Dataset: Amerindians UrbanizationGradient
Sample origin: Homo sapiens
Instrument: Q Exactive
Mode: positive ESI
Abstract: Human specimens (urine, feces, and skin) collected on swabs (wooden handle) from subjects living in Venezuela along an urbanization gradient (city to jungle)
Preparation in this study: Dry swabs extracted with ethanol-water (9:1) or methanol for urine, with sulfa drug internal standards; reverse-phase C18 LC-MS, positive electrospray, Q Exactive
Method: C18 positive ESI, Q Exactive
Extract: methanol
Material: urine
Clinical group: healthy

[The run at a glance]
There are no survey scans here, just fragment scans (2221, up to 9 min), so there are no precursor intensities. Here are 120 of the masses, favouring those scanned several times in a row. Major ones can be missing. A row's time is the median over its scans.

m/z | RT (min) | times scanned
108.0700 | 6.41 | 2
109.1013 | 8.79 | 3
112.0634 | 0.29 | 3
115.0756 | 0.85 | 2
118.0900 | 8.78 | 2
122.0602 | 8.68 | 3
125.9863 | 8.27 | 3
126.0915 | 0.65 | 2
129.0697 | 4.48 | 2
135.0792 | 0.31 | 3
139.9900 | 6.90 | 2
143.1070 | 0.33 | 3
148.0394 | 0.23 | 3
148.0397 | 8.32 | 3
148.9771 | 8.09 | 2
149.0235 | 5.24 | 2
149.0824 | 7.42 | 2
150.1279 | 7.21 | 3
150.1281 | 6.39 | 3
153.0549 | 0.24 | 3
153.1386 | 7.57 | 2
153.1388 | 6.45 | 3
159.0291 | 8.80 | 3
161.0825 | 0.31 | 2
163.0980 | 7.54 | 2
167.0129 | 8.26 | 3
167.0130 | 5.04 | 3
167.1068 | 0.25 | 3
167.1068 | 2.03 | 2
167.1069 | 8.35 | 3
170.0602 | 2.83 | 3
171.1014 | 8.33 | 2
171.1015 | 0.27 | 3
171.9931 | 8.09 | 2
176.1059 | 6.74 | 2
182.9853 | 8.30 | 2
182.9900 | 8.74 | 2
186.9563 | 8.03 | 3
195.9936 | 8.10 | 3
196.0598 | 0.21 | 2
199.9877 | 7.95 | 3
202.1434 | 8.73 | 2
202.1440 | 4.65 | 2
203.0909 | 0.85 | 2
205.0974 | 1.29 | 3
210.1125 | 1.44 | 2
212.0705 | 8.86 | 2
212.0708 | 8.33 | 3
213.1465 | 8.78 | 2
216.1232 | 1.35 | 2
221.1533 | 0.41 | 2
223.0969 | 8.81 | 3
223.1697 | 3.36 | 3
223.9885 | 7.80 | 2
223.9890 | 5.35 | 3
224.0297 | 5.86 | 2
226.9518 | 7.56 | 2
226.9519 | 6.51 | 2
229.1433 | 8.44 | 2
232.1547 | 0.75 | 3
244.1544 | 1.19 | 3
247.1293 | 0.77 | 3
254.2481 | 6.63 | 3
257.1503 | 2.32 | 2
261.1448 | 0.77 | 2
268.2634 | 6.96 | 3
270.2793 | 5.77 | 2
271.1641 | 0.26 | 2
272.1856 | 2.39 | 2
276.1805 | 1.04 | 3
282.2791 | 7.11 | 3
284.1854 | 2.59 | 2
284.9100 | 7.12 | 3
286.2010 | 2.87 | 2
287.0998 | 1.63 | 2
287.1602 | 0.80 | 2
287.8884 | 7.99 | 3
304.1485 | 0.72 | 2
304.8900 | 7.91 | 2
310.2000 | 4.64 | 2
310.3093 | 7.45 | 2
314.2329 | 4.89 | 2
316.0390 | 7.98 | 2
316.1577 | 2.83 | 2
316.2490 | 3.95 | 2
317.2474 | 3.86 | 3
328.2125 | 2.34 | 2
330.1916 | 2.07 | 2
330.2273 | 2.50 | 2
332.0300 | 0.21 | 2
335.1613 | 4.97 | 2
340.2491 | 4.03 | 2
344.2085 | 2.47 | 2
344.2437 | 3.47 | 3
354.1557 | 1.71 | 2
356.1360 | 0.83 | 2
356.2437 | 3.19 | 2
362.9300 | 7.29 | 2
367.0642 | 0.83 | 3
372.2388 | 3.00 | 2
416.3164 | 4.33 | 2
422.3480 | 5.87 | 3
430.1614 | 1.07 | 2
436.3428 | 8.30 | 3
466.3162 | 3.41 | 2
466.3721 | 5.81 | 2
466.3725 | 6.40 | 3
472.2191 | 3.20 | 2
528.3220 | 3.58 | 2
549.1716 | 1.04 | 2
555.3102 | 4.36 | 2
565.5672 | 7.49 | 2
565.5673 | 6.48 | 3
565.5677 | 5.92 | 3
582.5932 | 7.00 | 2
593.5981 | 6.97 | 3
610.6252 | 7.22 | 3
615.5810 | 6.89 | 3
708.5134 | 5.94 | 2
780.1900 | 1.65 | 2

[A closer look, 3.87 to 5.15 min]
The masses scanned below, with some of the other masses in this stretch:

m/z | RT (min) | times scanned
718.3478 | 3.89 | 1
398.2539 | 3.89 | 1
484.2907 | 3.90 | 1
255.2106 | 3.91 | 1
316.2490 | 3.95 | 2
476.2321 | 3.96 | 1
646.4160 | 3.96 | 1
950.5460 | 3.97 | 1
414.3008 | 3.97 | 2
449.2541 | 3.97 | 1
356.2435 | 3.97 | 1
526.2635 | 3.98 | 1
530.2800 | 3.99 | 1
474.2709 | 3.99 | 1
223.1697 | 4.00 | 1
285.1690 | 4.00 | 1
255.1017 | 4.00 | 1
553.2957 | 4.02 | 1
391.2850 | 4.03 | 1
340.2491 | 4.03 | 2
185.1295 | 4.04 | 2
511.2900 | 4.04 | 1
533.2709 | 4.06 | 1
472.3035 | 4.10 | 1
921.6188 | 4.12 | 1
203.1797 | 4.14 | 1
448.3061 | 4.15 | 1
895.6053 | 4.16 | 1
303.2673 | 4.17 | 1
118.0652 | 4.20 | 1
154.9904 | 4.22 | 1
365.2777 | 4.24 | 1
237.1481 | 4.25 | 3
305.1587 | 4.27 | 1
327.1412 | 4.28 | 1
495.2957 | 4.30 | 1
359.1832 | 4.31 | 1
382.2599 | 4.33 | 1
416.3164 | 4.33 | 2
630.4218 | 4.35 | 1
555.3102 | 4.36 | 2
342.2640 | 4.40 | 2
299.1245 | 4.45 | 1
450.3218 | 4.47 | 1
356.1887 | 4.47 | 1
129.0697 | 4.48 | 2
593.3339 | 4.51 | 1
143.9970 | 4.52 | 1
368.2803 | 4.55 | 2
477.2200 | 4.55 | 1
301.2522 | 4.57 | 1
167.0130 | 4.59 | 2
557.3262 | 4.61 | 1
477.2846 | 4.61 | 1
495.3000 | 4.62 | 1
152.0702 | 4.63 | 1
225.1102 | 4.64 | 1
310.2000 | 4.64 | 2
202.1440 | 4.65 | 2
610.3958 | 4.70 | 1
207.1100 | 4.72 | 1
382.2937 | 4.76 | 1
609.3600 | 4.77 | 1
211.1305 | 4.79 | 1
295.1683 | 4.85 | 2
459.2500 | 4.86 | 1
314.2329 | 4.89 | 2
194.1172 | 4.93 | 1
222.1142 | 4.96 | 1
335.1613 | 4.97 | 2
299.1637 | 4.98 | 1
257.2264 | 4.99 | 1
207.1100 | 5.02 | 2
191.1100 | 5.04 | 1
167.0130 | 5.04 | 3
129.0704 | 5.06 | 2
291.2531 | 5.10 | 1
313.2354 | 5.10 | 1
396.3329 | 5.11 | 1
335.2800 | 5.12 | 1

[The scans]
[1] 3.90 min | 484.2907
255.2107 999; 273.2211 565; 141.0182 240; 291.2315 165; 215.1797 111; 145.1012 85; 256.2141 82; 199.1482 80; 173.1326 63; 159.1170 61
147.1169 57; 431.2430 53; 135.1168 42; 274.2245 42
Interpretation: [M+NH4]+ of C25H38O8; probably Androsterone glucuronide, CC12CCC3C(CCC4CC(OC5OC(C(=O)O)C(O)C(O)C5O)CCC43C)C1CCC2=O or a near isomer.
Peak assignments:
  135.1168: C10H15+
  141.0182: C6H5O4+
  145.1012: C11H13+
  147.1169: C11H15+
  159.1170: C12H15+
  173.1326: C13H17+
  199.1482: C15H19+
  215.1797: C16H23+
  255.2107: C19H27+
  273.2211: C19H29O+
  291.2315: C19H31O2+
  431.2430: C25H35O6+ (2 H2O + NH3 lost)

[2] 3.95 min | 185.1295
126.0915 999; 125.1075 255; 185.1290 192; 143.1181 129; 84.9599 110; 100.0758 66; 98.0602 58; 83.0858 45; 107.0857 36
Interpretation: [M+H]+ of C9H16N2O2; a weak lead is N-[3-(2-oxopyrrolidin-1-yl)propyl]acetamide, CC(=O)NCCCN1CCCC1=O or something close to it. Class: Pyrrolidines.
Peak assignments:
  83.0858: C6H11+
  98.0602: C5H8NO+ (C4H9NO lost)
  100.0758: C5H10NO+ (C4H7NO lost)
  125.1075: C7H13N2+ (C2H4O2 lost)
  126.0915: C7H12NO+ (C2H5NO lost)
  143.1181: C7H15N2O+ (C2H2O lost)
  185.1290: precursor
Ranked candidates for C9H16N2O2 [M+H]+:
  N-[3-(2-oxopyrrolidin-1-yl)propyl]acetamide, CC(=O)NCCCN1CCCC1=O 46%
  something else 54%

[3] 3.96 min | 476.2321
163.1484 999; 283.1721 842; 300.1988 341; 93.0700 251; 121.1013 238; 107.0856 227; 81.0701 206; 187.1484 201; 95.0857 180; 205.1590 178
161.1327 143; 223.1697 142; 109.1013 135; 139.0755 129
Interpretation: Neutral losses: C6H8O6 to 300.1988. Fragments with one fitting formula: 163.1484 C12H19+, 161.1327 C12H17+, 121.1013 C9H13+, 109.1013 C8H13+, 107.0856 C8H11+, 95.0857 C7H11+, 93.0700 C7H9+, 81.0701 C6H9+. Formula candidates: C22H38NO8S+, score 0.29.

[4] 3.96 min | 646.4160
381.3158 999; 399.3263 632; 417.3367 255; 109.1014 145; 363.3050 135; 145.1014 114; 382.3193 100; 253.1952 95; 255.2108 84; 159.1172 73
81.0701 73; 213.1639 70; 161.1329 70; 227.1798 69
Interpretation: C33H60NO11+; most likely C33H56O11 as [M+NH4]+. No structure assigned.

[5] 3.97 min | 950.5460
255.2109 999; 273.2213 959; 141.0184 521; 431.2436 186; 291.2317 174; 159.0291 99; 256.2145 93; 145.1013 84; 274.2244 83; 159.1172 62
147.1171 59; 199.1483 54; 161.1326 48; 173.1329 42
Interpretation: Elutes with scan 1, and the two masses fit one molecule, C25H38O8, as [M+NH4]+ there and [2M+NH4]+ here. [2M+NH4]+ of C25H38O8; a weak lead is Androsterone glucuronide, CC12CCC3C(CCC4CC(OC5OC(C(=O)O)C(O)C(O)C5O)CCC43C)C1CCC2=O or something close to it. Class: Steroids and steroid derivatives. Another ion of the same compound would help confirm this.
Peak assignments:
  141.0184: C6H5O4+
  145.1013: C11H13+
  147.1171: C11H15+
  159.0291: C6H7O5+
  159.1172: C12H15+
  161.1326: C12H17+
  173.1329: C13H17+
  199.1483: C15H19+
  255.2109: C19H27+
  273.2213: C19H29O+
  291.2317: C19H31O2+
  431.2436: C25H35O6+

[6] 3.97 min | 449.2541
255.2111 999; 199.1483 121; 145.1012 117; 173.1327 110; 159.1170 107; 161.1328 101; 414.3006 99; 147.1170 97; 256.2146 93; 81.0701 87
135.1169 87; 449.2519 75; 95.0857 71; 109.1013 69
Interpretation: [M+H-H2O]+ of C25H38O8; a weak lead is Androsterone glucuronide, CC12CCC3C(CCC4CC(OC5OC(C(=O)O)C(O)C(O)C5O)CCC43C)C1CCC2=O or something close to it.
Peak assignments:
  81.0701: C6H9+
  95.0857: C7H11+
  109.1013: C8H13+
  135.1169: C10H15+
  145.1012: C11H13+
  147.1170: C11H15+
  159.1170: C12H15+
  161.1328: C12H17+
  173.1327: C13H17+
  199.1483: C15H19+
  255.2111: C19H27+
  449.2519: precursor

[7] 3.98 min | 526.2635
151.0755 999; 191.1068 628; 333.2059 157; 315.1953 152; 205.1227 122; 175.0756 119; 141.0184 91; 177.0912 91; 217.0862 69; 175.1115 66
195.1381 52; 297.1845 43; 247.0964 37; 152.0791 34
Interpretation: C26H40NO10+; most likely C26H36O10 as [M+NH4]+. No structure assigned. This scan alone may not settle the call.
Peak assignments:
  141.0184: C6H5O4+
  151.0755: C9H11O2+
  175.0756: C11H11O2+
  175.1115: C12H15O+
  177.0912: C11H13O2+
  191.1068: C12H15O2+
  195.1381: C12H19O2+
  205.1227: C13H17O2+
  217.0862: C13H13O3+
  297.1845: C20H25O2+
  315.1953: C20H27O3+
  333.2059: C20H29O4+

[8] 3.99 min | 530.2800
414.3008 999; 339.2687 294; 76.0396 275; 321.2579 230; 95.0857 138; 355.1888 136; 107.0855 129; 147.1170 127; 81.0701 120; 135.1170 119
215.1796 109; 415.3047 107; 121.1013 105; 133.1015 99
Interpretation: The ion is C26H44NO8S+.
Peak assignments:
  76.0396: C2H6NO2+
  81.0701: C6H9+
  95.0857: C7H11+
  107.0855: C8H11+
  121.1013: C9H13+
  133.1015: C10H13+
  135.1170: C10H15+
  147.1170: C11H15+
  215.1796: C16H23+
  321.2579: C24H33+
  339.2687: C24H35O+

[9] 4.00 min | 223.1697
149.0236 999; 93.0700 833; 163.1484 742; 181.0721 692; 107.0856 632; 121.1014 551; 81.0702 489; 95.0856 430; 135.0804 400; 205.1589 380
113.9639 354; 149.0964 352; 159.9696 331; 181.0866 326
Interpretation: The ion is C14H23O2+.
Peak assignments:
  81.0702: C6H9+
  93.0700: C7H9+
  95.0856: C7H11+
  107.0856: C8H11+
  121.1014: C9H13+
  135.0804: C9H11O+ (C5H12O lost)
  149.0964: C10H13O+ (C4H10O lost)
  163.1484: C12H19+ (C2H4O2 lost)
  205.1589: C14H21O+ (H2O lost)

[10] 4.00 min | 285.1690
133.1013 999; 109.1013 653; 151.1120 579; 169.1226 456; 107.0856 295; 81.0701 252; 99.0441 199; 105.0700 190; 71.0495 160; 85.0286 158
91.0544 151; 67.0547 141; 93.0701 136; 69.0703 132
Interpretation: Best ion formula, uncertain: C15H25O5+.
Peak assignments:
  67.0547: C5H7+
  69.0703: C5H9+
  71.0495: C4H7O+
  81.0701: C6H9+
  85.0286: C4H5O2+
  91.0544: C7H7+
  93.0701: C7H9+
  99.0441: C5H7O2+
  105.0700: C8H9+
  107.0856: C8H11+
  109.1013: C8H13+
  133.1013: C10H13+
  151.1120: C10H15O+
  169.1226: C10H17O2+

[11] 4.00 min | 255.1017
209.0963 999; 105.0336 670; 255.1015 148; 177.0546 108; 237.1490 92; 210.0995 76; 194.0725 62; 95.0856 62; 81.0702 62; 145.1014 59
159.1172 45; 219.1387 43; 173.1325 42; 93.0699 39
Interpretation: [M+H]+ of C16H14O3, probably Ketoprofen, CC(C(=O)O)c1cccc(C(=O)c2ccccc2)c1. Class: Benzene and substituted derivatives.
Peak assignments:
  81.0702: C6H9+
  105.0336: C7H5O+ benzoyl
  177.0546: C10H9O3+ from *C(=O)c1cccc(C(C)C(=O)O)c1
  209.0963: C15H13O+ (CH2O2 lost)
  255.1015: precursor
Ranked candidates for C16H14O3 [M+H]+:
  Ketoprofen, CC(C(=O)O)c1cccc(C(=O)c2ccccc2)c1 72%
  something else 28%

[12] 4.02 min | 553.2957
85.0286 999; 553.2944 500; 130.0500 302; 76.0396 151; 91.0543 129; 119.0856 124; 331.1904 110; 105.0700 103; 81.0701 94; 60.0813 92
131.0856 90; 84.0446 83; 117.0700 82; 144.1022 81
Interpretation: Fragments with one fitting formula: 144.1022 C7H14NO2+, 131.0856 C10H11+, 130.0500 C5H8NO3+, 119.0856 C9H11+, 117.0700 C9H9+, 105.0700 C8H9+, 91.0543 C7H7+, 85.0286 C4H5O2+, 84.0446 C4H6NO+, 81.0701 C6H9+, 76.0396 C2H6NO2+, 60.0813 C3H10N+. Possible markers: 85.0286 (the acylcarnitine marker). Formula candidates: C28H45N2O7S+, score 0.10.

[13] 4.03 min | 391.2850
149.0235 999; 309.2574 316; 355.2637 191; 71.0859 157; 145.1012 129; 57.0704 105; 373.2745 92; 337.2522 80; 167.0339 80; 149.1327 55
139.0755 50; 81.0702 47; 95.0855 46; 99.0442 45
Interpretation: [M+H]+ of C24H38O4; probably 12-Ketolithocholic acid, CC(CCC(=O)O)C1CCC2C3CCC4CC(O)CCC4(C)C3CC(=O)C12C or a near isomer. Class: Steroids and steroid derivatives.
Peak assignments:
  57.0704: C4H9+
  71.0859: C5H11+
  81.0702: C6H9+
  95.0855: C7H11+
  99.0442: C5H7O2+
  139.0755: C8H11O2+
  145.1012: C11H13+
  149.0235: C8H5O3+
  149.1327: C11H17+
  167.0339: C8H7O4+
  309.2574: C23H33+
  337.2522: C24H33O+ (3 H2O lost)
  355.2637: C24H35O2+ (2 H2O lost)
  373.2745: C24H37O3+ (H2O lost)
Ranked candidates for C24H38O4 [M+H]+:
  12-Ketolithocholic acid, CC(CCC(=O)O)C1CCC2C3CCC4CC(O)CCC4(C)C3CC(=O)C12C 29%
  3beta-Hydroxy-11-oxo-5beta-cholan-24-oic Acid, CC(CCC(=O)O)C1CCC2C3CCC4CC(O)CCC4(C)C3C(=O)CC12C 12%
  3alpha,7beta-Dihydroxy-5beta-chol-22-en-24-oic Acid, CC(C=CC(=O)O)C1CCC2C3C(O)CC4CC(O)CCC4(C)C3CCC12C 6%
  7beta-Hydroxy-12-oxo-5beta-cholan-24-oic Acid, CC(CCC(=O)O)C1CCC2C3C(O)CC4CCCCC4(C)C3CC(=O)C12C 5%
  something else 48%

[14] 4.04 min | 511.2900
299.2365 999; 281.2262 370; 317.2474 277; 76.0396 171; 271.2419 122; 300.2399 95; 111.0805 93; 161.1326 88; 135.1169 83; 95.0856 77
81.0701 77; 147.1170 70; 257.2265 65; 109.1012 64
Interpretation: C27H43O9+; most likely C27H42O9 as [M+H]+. No structure assigned.
Peak assignments:
  81.0701: C6H9+
  95.0856: C7H11+
  109.1012: C8H13+
  111.0805: C7H11O+
  135.1169: C10H15+
  147.1170: C11H15+
  161.1326: C12H17+
  257.2265: C19H29+
  271.2419: C20H31+
  281.2262: C21H29+
  299.2365: C21H31O+
  317.2474: C21H33O2+
Ranked candidates for C27H42O9 [M+H]+:
  17alpha-hydroxypregnanolone glucuronide, CC(=O)C1(O)CCC2C3CCC4CC(OC5OC(C(=O)O)C(O)C(O)C5O)CCC4(C)C3CCC21C 18%
  CC12CCC(O)CC1CCC1C2CCC2(C)C(C(=O)COC3OC(C(=O)O)C(O)C(O)C3O)CCC12 7%
  CC12CCC(OC3OC(C(=O)O)C(O)C(O)C3O)CC1CCC1C2CCC2(C)C(C(=O)CO)CCC12 4%
  something else 71%

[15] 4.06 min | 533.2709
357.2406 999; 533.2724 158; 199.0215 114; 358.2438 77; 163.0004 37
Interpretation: Appears at about the same time as scan 14, and together they fit one molecule, C27H42O9, as [M+H]+ there and [M+Na]+ here. So this ion is probably C27H42NaO9+.
Peak assignments:
  199.0215: C6H8NaO6+
  357.2406: C21H34NaO3+
  533.2724: precursor
Ranked candidates for C27H42O9 [M+Na]+:
  17alpha-hydroxypregnanolone glucuronide, CC(=O)C1(O)CCC2C3CCC4CC(OC5OC(C(=O)O)C(O)C(O)C5O)CCC4(C)C3CCC21C 8%
  CC12CCC(O)CC1CCC1C2CCC2(C)C(C(=O)COC3OC(C(=O)O)C(O)C(O)C3O)CCC12 6%
  something else 86%

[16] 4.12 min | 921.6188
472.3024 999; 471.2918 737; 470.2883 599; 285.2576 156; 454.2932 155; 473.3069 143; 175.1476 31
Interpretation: The ion is C52H86N2NaO10+. Another ion of the same compound would help confirm this.
Peak assignments:
  285.2576: C21H33+
  454.2932: C26H41NNaO4+
  470.2883: C26H41NNaO5+

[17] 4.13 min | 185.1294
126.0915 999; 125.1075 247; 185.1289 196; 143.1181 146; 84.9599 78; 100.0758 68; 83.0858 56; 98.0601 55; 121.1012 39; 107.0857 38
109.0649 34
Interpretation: C9H17N2O2+; most likely C9H16N2O2 as [M+H]+. No structure assigned.
Peak assignments:
  83.0858: C6H11+
  98.0601: C5H8NO+ (C4H9NO lost)
  100.0758: C5H10NO+ (C4H7NO lost)
  125.1075: C7H13N2+ (C2H4O2 lost)
  126.0915: C7H12NO+ (C2H5NO lost)
  143.1181: C7H15N2O+ (C2H2O lost)
  185.1289: precursor
Ranked candidates for C9H16N2O2 [M+H]+:
  N-[3-(2-oxopyrrolidin-1-yl)propyl]acetamide, CC(=O)NCCCN1CCCC1=O 43%
  something else 57%

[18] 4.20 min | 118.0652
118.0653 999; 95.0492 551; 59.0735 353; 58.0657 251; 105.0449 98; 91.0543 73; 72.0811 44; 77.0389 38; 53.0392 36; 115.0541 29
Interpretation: The ion is C8H8N+.

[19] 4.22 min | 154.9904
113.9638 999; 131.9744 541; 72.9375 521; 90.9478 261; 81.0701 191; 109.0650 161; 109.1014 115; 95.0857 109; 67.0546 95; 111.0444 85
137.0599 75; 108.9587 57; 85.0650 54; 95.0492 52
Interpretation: Reads as inorganic or metal-containing ion.

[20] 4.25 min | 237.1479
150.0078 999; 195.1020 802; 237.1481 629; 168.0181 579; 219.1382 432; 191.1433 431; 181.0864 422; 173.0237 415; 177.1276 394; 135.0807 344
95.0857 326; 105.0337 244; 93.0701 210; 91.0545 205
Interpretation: The ion is C14H21O3+. This scan alone may not settle the call.
Peak assignments:
  91.0545: C7H7+
  93.0701: C7H9+
  95.0857: C7H11+
  105.0337: C7H5O+
  135.0807: C9H11O+
  177.1276: C12H17O+ (C2H4O2 lost)
  181.0864: C10H13O3+ (C4H8 lost)
  191.1433: C13H19O+ (CH2O2 lost)
  195.1020: C11H15O3+ (C3H6 lost)
  219.1382: C14H19O2+ (H2O lost)
  237.1481: precursor

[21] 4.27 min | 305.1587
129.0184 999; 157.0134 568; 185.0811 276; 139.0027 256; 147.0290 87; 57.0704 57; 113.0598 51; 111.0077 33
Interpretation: [M+H]+ of C14H24O7; a weak lead is 5-butoxy-3-butoxycarbonyl-3-hydroxy-5-oxopentanoic acid, CCCCOC(=O)CC(O)(CC(=O)O)C(=O)OCCCC or something close to it.
Peak assignments:
  57.0704: C4H9+
  113.0598: C6H9O2+
  129.0184: C5H5O4+
  147.0290: C5H7O5+
  157.0134: C6H5O5+
  185.0811: C9H13O4+
Ranked candidates for C14H24O7 [M+H]+:
  5-butoxy-3-butoxycarbonyl-3-hydroxy-5-oxopentanoic acid, CCCCOC(=O)CC(O)(CC(=O)O)C(=O)OCCCC 36%
  1,3-Dibutyl citrate, CCCCOC(=O)CC(O)(CC(=O)OCCCC)C(=O)O 22%
  CCCCOC(=O)CC(O)(CC(=O)OCC)C(=O)OCC 3%
  something else 39%

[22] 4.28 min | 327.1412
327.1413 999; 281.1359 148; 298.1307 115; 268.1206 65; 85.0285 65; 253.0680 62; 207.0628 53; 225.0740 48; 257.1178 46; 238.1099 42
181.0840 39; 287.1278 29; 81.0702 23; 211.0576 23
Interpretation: Appears at about the same time as scan 21, and the two masses fit one molecule, C14H24O7, as [M+H]+ there and [M+Na]+ here. That would make the ion C14H24NaO7+.
Peak assignments:
  81.0702: C6H9+
  85.0285: C4H5O2+
  181.0840: C8H14NaO3+
  207.0628: C9H12NaO4+
  211.0576: C8H12NaO5+
  225.0740: C9H14NaO5+
  253.0680: C10H14NaO6+ (C4H10O lost)
  281.1359: C13H22NaO5+ (CH2O2 lost)
  327.1413: precursor

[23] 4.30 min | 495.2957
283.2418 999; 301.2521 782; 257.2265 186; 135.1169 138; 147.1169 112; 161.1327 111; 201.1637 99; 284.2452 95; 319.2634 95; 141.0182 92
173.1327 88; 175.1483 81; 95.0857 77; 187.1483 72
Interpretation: C27H43O8+; most likely C27H42O8 as [M+H]+. No structure assigned.
Peak assignments:
  95.0857: C7H11+
  135.1169: C10H15+
  141.0182: C6H5O4+
  147.1169: C11H15+
  161.1327: C12H17+
  173.1327: C13H17+
  175.1483: C13H19+
  187.1483: C14H19+
  201.1637: C15H21+
  257.2265: C19H29+
  283.2418: C21H31+
  301.2521: C21H33O+
  319.2634: C21H35O2+
Ranked candidates for C27H42O8 [M+H]+:
  CC(=O)C1CCC2C3CCC4CC(OC5OC(C(=O)O)C(O)C(O)C5O)CCC4(C)C3CCC12C (in silico) 19%
  something else 81%

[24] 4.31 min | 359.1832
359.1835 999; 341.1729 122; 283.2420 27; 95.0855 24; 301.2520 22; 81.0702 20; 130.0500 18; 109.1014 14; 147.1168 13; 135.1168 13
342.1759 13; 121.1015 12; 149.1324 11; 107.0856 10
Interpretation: C19H28NaO5+; most likely C19H28O5 as [M+Na]+. No structure assigned.
Peak assignments:
  81.0702: C6H9+
  95.0855: C7H11+
  107.0856: C8H11+
  109.1014: C8H13+
  121.1015: C9H13+
  135.1168: C10H15+
  147.1168: C11H15+
  149.1324: C11H17+
  341.1729: C19H26NaO4+ (H2O lost)
  359.1835: precursor

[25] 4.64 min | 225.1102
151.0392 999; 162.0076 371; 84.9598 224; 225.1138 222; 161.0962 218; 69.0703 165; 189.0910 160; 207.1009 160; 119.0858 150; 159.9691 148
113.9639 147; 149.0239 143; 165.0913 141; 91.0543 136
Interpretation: Best ion formula, uncertain: C12H17O4+.
Peak assignments:
  69.0703: C5H9+
  91.0543: C7H7+
  119.0858: C9H11+
  151.0392: C8H7O3+ (C4H10O lost)
  161.0962: C11H13O+ (CH2O2 + H2O lost)
  165.0913: C10H13O2+ (C2H4O2 lost)
  189.0910: C12H13O2+ (2 H2O lost)
  207.1009: C12H15O3+ (H2O lost)
  225.1138: precursor

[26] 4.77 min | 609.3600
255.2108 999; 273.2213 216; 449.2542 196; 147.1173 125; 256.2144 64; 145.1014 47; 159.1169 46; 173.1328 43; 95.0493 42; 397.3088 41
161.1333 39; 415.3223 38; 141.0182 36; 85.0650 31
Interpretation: C33H53O10+; most likely C33H52O10 as [M+H]+. No structure assigned.
Peak assignments:
  95.0493: C6H7O+
  145.1014: C11H13+
  147.1173: C11H15+
  159.1169: C12H15+
  173.1328: C13H17+
  255.2108: C19H27+
  273.2213: C19H29O+
  397.3088: C27H41O2+
  449.2542: C25H37O7+

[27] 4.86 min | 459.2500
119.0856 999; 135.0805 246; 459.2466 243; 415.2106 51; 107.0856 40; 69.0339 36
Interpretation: Fragments with one fitting formula: 135.0805 C9H11O+, 119.0856 C9H11+. Formula candidates: C25H35N2O6+, score 0.33.

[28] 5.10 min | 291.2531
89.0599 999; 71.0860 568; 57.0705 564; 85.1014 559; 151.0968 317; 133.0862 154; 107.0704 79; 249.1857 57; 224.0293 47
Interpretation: [M+H]+ of C16H34O4; probably 2-[2-(2-decoxyethoxy)ethoxy]ethanol, CCCCCCCCCCOCCOCCOCCO or a near isomer.
Peak assignments:
  57.0705: C4H9+
  71.0860: C5H11+
  85.1014: C6H13+
  107.0704: C4H11O3+
  151.0968: C6H15O4+

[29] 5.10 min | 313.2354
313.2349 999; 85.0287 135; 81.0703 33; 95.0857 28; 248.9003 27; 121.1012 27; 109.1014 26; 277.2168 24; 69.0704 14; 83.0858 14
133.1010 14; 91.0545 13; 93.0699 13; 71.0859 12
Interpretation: Elutes with scan 28, and together they fit one molecule, C16H34O4, as [M+H]+ there and [M+Na]+ here. So this ion is probably C16H34NaO4+.
Peak assignments:
  69.0704: C5H9+
  71.0859: C5H11+
  81.0703: C6H9+
  83.0858: C6H11+
  85.0287: C4H5O2+
  91.0545: C7H7+
  93.0699: C7H9+
  95.0857: C7H11+
  109.1014: C8H13+
  121.1012: C9H13+
  133.1010: C10H13+
  313.2349: precursor
Ranked candidates for C16H34O4 [M+Na]+:
  hexadecane-1,2,15,16-tetrol, OCC(O)CCCCCCCCCCCCC(O)CO 10%
  hexadecane-1,7,8,16-tetrol, OCCCCCCCCC(O)C(O)CCCCCCO 3%
  something else 87%

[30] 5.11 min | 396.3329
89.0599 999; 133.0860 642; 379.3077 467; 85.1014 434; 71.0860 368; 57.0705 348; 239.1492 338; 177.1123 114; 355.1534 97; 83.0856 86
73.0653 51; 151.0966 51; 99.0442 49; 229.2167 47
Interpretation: [M+NH4]+ of C20H42O6; a weak lead is 2-[2-[2-[2-(2-decoxyethoxy)ethoxy]ethoxy]ethoxy]ethanol, CCCCCCCCCCOCCOCCOCCOCCOCCO or something close to it.
Peak assignments:
  57.0705: C4H9+
  71.0860: C5H11+
  73.0653: C4H9O+
  83.0856: C6H11+
  85.1014: C6H13+
  89.0599: C4H9O2+
  99.0442: C5H7O2+
  133.0860: C6H13O3+
  151.0966: C6H15O4+
  177.1123: C8H17O4+
  239.1492: C10H23O6+
  379.3077: C20H43O6+ (NH3 lost)

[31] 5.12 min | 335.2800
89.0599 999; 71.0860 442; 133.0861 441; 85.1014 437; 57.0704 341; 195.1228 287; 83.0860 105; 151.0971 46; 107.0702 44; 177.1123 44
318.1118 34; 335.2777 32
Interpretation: [M+H]+ of C18H38O5; a weak lead is 2-[2-[2-(2-decoxyethoxy)ethoxy]ethoxy]ethanol, CCCCCCCCCCOCCOCCOCCOCCO or something close to it.
Peak assignments:
  57.0704: C4H9+
  71.0860: C5H11+
  83.0860: C6H11+
  85.1014: C6H13+
  107.0702: C4H11O3+
  151.0971: C6H15O4+
  195.1228: C8H19O5+
  335.2777: precursor

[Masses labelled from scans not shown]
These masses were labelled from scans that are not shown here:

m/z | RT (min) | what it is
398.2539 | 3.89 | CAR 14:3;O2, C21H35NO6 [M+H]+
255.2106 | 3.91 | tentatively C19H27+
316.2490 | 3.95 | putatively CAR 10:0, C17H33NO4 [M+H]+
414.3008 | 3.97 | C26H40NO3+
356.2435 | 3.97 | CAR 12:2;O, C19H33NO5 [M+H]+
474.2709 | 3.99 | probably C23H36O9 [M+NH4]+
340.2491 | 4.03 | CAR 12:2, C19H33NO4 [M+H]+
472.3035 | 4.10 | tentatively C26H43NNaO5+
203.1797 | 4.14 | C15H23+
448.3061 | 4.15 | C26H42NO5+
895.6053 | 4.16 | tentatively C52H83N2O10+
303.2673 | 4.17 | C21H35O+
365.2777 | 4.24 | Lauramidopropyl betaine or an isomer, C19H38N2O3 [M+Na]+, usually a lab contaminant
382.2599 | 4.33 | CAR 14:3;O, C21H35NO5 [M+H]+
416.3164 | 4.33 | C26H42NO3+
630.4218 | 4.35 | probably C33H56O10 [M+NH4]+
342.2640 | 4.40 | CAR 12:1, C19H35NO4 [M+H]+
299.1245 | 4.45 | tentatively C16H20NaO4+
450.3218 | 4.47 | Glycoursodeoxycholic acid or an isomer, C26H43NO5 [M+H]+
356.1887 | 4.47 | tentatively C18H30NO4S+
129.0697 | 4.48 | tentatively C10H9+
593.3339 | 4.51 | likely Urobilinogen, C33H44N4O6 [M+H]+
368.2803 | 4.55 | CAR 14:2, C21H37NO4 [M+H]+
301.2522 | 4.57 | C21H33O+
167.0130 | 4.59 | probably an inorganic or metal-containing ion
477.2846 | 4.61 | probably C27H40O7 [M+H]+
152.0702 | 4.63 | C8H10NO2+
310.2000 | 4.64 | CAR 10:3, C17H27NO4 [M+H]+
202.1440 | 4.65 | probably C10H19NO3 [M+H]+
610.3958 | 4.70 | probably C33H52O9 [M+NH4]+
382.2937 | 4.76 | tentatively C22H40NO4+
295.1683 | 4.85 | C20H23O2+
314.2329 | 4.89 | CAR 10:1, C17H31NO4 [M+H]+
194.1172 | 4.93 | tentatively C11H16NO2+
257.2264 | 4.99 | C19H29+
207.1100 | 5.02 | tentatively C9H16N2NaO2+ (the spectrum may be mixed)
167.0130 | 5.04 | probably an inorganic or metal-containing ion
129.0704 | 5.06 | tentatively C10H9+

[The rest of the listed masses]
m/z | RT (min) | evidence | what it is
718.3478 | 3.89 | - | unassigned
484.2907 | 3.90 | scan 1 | likely Androsterone glucuronide or an isomer, C25H38O8 [M+NH4]+
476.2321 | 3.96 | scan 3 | unassigned
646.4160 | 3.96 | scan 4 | probably C33H56O11 [M+NH4]+
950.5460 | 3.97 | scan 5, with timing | probably [2M+NH4]+ of the molecule that gives 484.2907 (likely Androsterone glucuronide or an isomer)
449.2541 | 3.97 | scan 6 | tentatively Androsterone glucuronide or an isomer, C25H38O8 [M+H-H2O]+
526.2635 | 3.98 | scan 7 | probably C26H36O10 [M+NH4]+
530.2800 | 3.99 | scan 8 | C26H44NO8S+
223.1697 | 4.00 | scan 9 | C14H23O2+
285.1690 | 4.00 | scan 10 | tentatively C15H25O5+
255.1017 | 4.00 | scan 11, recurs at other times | likely Ketoprofen, C16H14O3 [M+H]+ (perhaps background, or a peak's tail)
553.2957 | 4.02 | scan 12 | unassigned
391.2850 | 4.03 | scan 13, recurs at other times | likely 12-Ketolithocholic acid or an isomer, C24H38O4 [M+H]+ (perhaps background, or a peak's tail)
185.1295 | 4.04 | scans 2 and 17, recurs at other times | tentatively N-[3-(2-oxopyrrolidin-1-yl)propyl]acetamide or an isomer, C9H16N2O2 [M+H]+ (perhaps background, or a peak's tail)
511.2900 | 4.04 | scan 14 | probably C27H42O9 [M+H]+
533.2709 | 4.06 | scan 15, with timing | probably [M+Na]+ of the molecule that gives 511.2900 (C27H42O9)
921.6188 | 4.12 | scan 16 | probably C52H86N2NaO10+
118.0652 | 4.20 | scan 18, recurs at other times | probably C8H8N+ (perhaps background, or a peak's tail)
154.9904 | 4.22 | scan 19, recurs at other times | probably an inorganic or metal-containing ion (perhaps background, or a peak's tail)
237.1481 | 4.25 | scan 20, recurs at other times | probably C14H21O3+ (perhaps background, or a peak's tail)
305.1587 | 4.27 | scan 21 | tentatively 5-butoxy-3-butoxycarbonyl-3-hydroxy-5-oxopentanoic acid or an isomer, C14H24O7 [M+H]+
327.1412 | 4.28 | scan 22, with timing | probably [M+Na]+ of the molecule that gives 305.1587 (C14H24O7)
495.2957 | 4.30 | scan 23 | probably C27H42O8 [M+H]+
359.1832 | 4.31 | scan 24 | probably C19H28O5 [M+Na]+
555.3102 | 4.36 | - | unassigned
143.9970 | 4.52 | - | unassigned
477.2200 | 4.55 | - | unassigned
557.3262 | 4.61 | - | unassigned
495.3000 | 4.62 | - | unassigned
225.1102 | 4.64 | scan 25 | tentatively C12H17O4+
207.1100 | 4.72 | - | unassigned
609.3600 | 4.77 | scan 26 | probably C33H52O10 [M+H]+
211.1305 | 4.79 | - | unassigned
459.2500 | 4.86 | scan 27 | unassigned
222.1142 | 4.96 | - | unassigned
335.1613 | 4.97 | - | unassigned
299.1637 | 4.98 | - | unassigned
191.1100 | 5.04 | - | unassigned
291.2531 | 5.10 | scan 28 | likely 2-[2-(2-decoxyethoxy)ethoxy]ethanol or an isomer, C16H34O4 [M+H]+, usually a lab contaminant
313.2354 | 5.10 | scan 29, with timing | probably [M+Na]+ of the molecule that gives 291.2531 (likely 2-[2-(2-decoxyethoxy)ethoxy]ethanol or an isomer), usually a lab contaminant
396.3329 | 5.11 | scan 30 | tentatively 2-[2-[2-[2-(2-decoxyethoxy)ethoxy]ethoxy]ethoxy]ethanol or an isomer, C20H42O6 [M+NH4]+, usually a lab contaminant
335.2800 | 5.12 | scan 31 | tentatively 2-[2-[2-(2-decoxyethoxy)ethoxy]ethoxy]ethanol or an isomer, C18H38O5 [M+H]+, usually a lab contaminant

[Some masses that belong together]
- At 3.90 min, 2 masses probably come from one molecule, likely Androsterone glucuronide or an isomer (C25H38O8): 484.2907 [M+NH4]+ and 950.5460 [2M+NH4]+.
- At 4.04 min, 2 masses probably come from one molecule, C27H42O9: 511.2900 [M+H]+ and 533.2709 [M+Na]+.
- At 4.27 min, 2 masses probably come from one molecule, tentatively 5-butoxy-3-butoxycarbonyl-3-hydroxy-5-oxopentanoic acid or an isomer (C14H24O7): 305.1587 [M+H]+ and 327.1412 [M+Na]+.
- At 5.10 min, 2 masses probably come from one molecule, likely 2-[2-(2-decoxyethoxy)ethoxy]ethanol or an isomer (C16H34O4), usually a lab contaminant: 291.2531 [M+H]+ and 313.2354 [M+Na]+.